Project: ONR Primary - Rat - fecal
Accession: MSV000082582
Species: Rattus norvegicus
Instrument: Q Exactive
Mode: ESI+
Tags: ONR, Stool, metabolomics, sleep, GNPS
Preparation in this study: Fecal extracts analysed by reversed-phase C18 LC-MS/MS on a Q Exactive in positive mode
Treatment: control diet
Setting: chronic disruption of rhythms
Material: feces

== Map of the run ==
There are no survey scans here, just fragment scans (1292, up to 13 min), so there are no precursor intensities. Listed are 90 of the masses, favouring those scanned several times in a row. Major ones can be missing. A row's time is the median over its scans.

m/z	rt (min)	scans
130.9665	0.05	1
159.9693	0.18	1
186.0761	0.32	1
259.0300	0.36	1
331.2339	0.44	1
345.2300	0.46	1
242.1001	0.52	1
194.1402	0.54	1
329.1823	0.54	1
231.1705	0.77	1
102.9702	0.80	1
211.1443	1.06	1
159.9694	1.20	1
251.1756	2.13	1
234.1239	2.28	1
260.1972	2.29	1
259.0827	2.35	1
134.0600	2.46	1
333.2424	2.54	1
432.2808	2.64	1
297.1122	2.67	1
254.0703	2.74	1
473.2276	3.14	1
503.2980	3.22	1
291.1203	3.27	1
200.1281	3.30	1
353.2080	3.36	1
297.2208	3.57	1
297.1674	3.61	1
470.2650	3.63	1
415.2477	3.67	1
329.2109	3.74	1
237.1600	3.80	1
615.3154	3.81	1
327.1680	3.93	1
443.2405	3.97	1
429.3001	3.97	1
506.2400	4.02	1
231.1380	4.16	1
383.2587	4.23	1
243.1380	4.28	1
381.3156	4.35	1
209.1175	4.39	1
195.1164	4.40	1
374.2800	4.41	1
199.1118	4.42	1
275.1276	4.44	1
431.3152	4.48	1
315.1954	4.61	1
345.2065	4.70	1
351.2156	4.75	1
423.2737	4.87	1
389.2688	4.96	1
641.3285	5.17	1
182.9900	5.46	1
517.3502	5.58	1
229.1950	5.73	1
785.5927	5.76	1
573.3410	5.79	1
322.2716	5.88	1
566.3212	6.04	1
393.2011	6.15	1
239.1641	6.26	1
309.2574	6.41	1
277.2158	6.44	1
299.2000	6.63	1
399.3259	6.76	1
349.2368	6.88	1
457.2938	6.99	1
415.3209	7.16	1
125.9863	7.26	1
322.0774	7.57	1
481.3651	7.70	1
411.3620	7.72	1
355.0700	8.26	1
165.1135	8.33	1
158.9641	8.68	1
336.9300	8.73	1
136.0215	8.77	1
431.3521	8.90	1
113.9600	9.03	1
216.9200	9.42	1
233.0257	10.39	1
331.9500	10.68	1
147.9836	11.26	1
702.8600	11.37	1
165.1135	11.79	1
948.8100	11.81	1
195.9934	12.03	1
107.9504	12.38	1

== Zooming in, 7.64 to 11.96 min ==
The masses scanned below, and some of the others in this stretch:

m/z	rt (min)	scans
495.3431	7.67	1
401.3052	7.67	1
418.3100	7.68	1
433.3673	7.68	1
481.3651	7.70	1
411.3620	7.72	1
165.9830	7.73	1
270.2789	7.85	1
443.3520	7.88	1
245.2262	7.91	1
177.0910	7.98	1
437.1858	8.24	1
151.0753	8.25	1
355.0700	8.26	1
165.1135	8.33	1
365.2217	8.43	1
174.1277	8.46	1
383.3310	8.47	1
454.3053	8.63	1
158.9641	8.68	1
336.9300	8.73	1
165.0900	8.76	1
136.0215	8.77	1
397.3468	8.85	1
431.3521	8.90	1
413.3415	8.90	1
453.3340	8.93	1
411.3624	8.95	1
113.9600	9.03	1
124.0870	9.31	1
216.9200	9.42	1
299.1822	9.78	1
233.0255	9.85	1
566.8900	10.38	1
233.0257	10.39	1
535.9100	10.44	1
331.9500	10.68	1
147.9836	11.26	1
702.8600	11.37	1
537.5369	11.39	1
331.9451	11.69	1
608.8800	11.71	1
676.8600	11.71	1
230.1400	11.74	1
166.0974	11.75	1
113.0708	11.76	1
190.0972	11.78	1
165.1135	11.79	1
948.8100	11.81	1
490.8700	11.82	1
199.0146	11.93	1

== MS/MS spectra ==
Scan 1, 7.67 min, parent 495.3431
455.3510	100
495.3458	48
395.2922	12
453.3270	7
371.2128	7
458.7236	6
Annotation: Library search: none. Tentative formulas, best first: C25H52O7P+, score 0.10.

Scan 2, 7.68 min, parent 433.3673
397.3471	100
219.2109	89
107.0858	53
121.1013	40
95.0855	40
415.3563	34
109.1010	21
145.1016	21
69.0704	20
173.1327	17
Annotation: Ion formula C28H49O3+; adduct and structure open.
Peaks:
  69.0704 C5H9+
  95.0855 C7H11+
  107.0858 C8H11+
  109.1010 C8H13+
  121.1013 C9H13+
  145.1016 C11H13+
  173.1327 C13H17+
  219.2109 C16H27+
  397.3471 C28H45O+ loss of 2 H2O
  415.3563 C28H47O2+ loss of H2O

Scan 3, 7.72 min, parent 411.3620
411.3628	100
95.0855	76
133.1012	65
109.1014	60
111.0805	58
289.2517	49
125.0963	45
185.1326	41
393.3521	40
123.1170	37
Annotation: Ion formula C29H47O+; adduct and structure open.
Peaks:
  95.0855 C7H11+
  109.1014 C8H13+
  111.0805 C7H11O+
  123.1170 C9H15+
  125.0963 C8H13O+
  133.1012 C10H13+
  185.1326 C14H17+
  393.3521 C29H45+ loss of H2O
  411.3628 C29H47O+ (precursor)

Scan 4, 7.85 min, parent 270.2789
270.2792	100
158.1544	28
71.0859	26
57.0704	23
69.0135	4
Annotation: Likely formula C17H35NO ([M+H]+, ion C17H36NO+).
Peaks:
  57.0704 C4H9+
  71.0859 C5H11+ loss of C12H25NO
  158.1544 C9H20NO+ loss of C8H16
  270.2792 C17H36NO+ (precursor)
Chance of each structure for C17H35NO [M+H]+:
  28% N,N-bis(2-ethylhexyl)formamide, CCCCC(CC)CN(C=O)CC(CC)CCCC
  6% N,N-dioctylformamide, CCCCCCCCN(C=O)CCCCCCCC
  4% N-octylnonanamide, CCCCCCCCNC(=O)CCCCCCCC
  62% not listed

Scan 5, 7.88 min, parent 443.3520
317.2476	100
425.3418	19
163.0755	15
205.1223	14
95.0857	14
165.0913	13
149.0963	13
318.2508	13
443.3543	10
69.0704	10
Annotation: Ion formula C29H47O3+; adduct and structure open.
Peaks:
  69.0704 C5H9+
  95.0857 C7H11+
  149.0963 C10H13O+
  163.0755 C10H11O2+
  165.0913 C10H13O2+
  205.1223 C13H17O2+
  317.2476 C21H33O2+ loss of C8H14O
  425.3418 C29H45O2+ loss of H2O
  443.3543 C29H47O3+ (precursor)

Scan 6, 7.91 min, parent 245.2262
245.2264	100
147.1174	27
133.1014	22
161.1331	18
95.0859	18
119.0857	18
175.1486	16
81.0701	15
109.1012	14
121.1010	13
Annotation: Ion formula C18H29+; adduct and structure open.
Peaks:
  81.0701 C6H9+ loss of C12H20
  95.0859 C7H11+ loss of C11H18
  109.1012 C8H13+ loss of C10H16
  119.0857 C9H11+ loss of C9H18
  121.1010 C9H13+ loss of C9H16
  133.1014 C10H13+ loss of C8H16
  147.1174 C11H15+ loss of C7H14
  161.1331 C12H17+ loss of C6H12
  175.1486 C13H19+ loss of C5H10
  245.2264 C18H29+ (precursor)

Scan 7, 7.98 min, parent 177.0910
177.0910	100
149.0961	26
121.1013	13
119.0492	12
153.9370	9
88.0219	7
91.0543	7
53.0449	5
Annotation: Ion formula C11H13O2+; adduct and structure open.
Peaks:
  91.0543 C7H7+ loss of C4H6O2
  119.0492 C8H7O+ loss of C3H6O
  121.1013 C9H13+ loss of C2O2
  149.0961 C10H13O+ loss of CO
  177.0910 C11H13O2+ (precursor)

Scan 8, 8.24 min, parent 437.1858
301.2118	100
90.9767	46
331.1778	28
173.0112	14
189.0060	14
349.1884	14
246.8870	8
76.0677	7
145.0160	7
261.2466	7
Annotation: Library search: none. Tentative formulas, best first: C18H34N2O6PS+, score 0.09.

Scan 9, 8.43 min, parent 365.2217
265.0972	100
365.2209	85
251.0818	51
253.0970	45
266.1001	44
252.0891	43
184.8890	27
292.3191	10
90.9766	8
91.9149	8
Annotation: Likely formula C23H28N2O2 ([M+H]+, ion C23H29N2O2+). Likely class: Anthracenes.
Peaks:
  251.0818 C15H11N2O2+ loss of C8H18
  252.0891 C15H12N2O2+•
  253.0970 C15H13N2O2+ loss of C8H16
  265.0972 C16H13N2O2+ loss of C7H16
  365.2209 C23H29N2O2+ (precursor)
Chance of each structure for C23H28N2O2 [M+H]+:
  47% 1-(methylamino)-4-(octylamino)anthracene-9,10-dione, CCCCCCCCNc1ccc(NC)c2c1C(=O)c1ccccc1C2=O
  18% 1-(2-ethylhexylamino)-4-(methylamino)anthracene-9,10-dione, CCCCC(CC)CNc1ccc(NC)c2c1C(=O)c1ccccc1C2=O
  35% not listed

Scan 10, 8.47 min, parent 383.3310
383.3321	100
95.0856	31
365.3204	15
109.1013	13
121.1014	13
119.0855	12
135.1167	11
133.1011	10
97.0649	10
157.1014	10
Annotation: Ion formula C27H43O+; adduct and structure open. Likely class: Steroids and steroid derivatives.
Peaks:
  95.0856 C7H11+
  97.0649 C6H9O+
  109.1013 C8H13+
  119.0855 C9H11+
  121.1014 C9H13+
  133.1011 C10H13+
  135.1167 C10H15+
  157.1014 C12H13+
  365.3204 C27H41+ loss of H2O
  383.3321 C27H43O+ (precursor)

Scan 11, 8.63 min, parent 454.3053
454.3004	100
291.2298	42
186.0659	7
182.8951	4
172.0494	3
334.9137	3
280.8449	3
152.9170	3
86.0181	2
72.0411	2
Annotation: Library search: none. Tentative formulas, best first: C23H46NNaO4P+, score 0.10.

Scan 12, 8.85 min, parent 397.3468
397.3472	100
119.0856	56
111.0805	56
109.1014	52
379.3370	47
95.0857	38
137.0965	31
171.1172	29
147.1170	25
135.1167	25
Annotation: Ion formula C28H45O+; adduct and structure open. Likely class: Steroids and steroid derivatives.
Peaks:
  95.0857 C7H11+
  109.1014 C8H13+
  111.0805 C7H11O+
  119.0856 C9H11+
  135.1167 C10H15+
  137.0965 C9H13O+
  147.1170 C11H15+
  171.1172 C13H15+
  379.3370 C28H43+ loss of H2O
  397.3472 C28H45O+ (precursor)

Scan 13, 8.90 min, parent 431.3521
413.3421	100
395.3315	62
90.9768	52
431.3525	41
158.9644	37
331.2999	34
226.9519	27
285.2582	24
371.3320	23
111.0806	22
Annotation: Ion formula C28H47O3+; adduct and structure open. Likely class: Steroids and steroid derivatives.
Peaks:
  111.0806 C7H11O+
  285.2582 C21H33+ loss of C7H14O3
  331.2999 C23H39O+ loss of C5H8O2
  371.3320 C26H43O+ loss of C2H4O2
  395.3315 C28H43O+ loss of 2 H2O
  413.3421 C28H45O2+ loss of H2O
  431.3525 C28H47O3+ (precursor)

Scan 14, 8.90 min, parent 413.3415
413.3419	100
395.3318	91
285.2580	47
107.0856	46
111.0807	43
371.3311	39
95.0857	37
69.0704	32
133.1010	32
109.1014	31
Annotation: Ion formula C28H45O2+; adduct and structure open. Likely class: Steroids and steroid derivatives.
Peaks:
  69.0704 C5H9+
  95.0857 C7H11+
  107.0856 C8H11+
  109.1014 C8H13+
  111.0807 C7H11O+
  133.1010 C10H13+
  285.2580 C21H33+ loss of C7H12O2
  371.3311 C26H43O+ loss of C2H2O
  395.3318 C28H43O+ loss of H2O
  413.3419 C28H45O2+ (precursor)

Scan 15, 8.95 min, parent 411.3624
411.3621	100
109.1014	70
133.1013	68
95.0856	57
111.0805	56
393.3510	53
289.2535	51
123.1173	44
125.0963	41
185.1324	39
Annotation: Ion formula C29H47O+; adduct and structure open.
Peaks:
  95.0856 C7H11+
  109.1014 C8H13+
  111.0805 C7H11O+
  123.1173 C9H15+
  125.0963 C8H13O+
  133.1013 C10H13+
  185.1324 C14H17+
  289.2535 C20H33O+ loss of C9H14
  393.3510 C29H45+ loss of H2O
  411.3621 C29H47O+ (precursor)

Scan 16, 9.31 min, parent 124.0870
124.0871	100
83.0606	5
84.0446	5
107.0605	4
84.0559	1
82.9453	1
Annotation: Ion formula C6H10N3+; adduct and structure open.
Peaks:
  83.0606 C4H7N2+ loss of C2H3N
  84.0559 C3H6N3+ loss of C3H4
  107.0605 C6H7N2+ loss of NH3
  124.0871 C6H10N3+ (precursor)

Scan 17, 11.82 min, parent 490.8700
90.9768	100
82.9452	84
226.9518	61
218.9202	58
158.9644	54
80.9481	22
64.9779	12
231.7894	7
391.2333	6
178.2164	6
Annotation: Likely inorganic or metal-containing ion.

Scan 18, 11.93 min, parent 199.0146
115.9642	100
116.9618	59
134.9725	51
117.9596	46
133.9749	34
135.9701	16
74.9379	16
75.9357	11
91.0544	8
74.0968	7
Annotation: Likely inorganic or metal-containing ion.

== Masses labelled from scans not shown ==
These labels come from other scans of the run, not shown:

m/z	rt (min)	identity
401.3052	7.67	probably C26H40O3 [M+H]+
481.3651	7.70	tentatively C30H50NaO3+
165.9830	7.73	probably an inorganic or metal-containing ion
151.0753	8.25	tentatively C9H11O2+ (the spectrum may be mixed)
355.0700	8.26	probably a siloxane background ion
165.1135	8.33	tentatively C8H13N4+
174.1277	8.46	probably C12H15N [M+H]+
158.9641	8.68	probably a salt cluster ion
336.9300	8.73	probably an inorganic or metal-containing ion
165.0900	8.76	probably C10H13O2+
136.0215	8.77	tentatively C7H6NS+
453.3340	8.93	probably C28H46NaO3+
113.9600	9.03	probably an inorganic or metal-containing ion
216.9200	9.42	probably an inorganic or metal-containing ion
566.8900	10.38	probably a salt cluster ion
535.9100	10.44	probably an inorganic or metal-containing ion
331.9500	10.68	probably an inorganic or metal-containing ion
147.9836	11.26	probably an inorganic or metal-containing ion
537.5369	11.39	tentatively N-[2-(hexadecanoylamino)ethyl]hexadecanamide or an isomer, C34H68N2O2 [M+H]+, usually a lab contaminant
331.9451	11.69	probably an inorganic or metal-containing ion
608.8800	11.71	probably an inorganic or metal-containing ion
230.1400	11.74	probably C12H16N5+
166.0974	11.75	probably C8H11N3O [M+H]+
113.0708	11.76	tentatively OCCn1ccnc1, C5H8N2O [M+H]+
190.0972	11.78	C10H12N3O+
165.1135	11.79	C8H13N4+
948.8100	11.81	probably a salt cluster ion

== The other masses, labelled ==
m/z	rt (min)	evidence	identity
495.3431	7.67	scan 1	not assigned
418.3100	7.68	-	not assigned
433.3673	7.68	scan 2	C28H49O3+
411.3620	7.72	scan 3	C29H47O+
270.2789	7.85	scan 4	probably C17H35NO [M+H]+
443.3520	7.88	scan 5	C29H47O3+
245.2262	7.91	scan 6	C18H29+
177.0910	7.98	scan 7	C11H13O2+
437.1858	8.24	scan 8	not assigned
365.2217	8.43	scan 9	probably C23H28N2O2 [M+H]+
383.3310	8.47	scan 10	C27H43O+
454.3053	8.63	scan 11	not assigned
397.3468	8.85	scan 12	C28H45O+
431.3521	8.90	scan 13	C28H47O3+
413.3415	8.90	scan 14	C28H45O2+
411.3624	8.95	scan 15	C29H47O+
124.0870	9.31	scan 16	C6H10N3+
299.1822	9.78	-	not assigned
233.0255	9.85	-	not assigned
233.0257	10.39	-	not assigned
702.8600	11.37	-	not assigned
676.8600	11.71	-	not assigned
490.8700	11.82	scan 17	probably an inorganic or metal-containing ion
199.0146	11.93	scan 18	probably an inorganic or metal-containing ion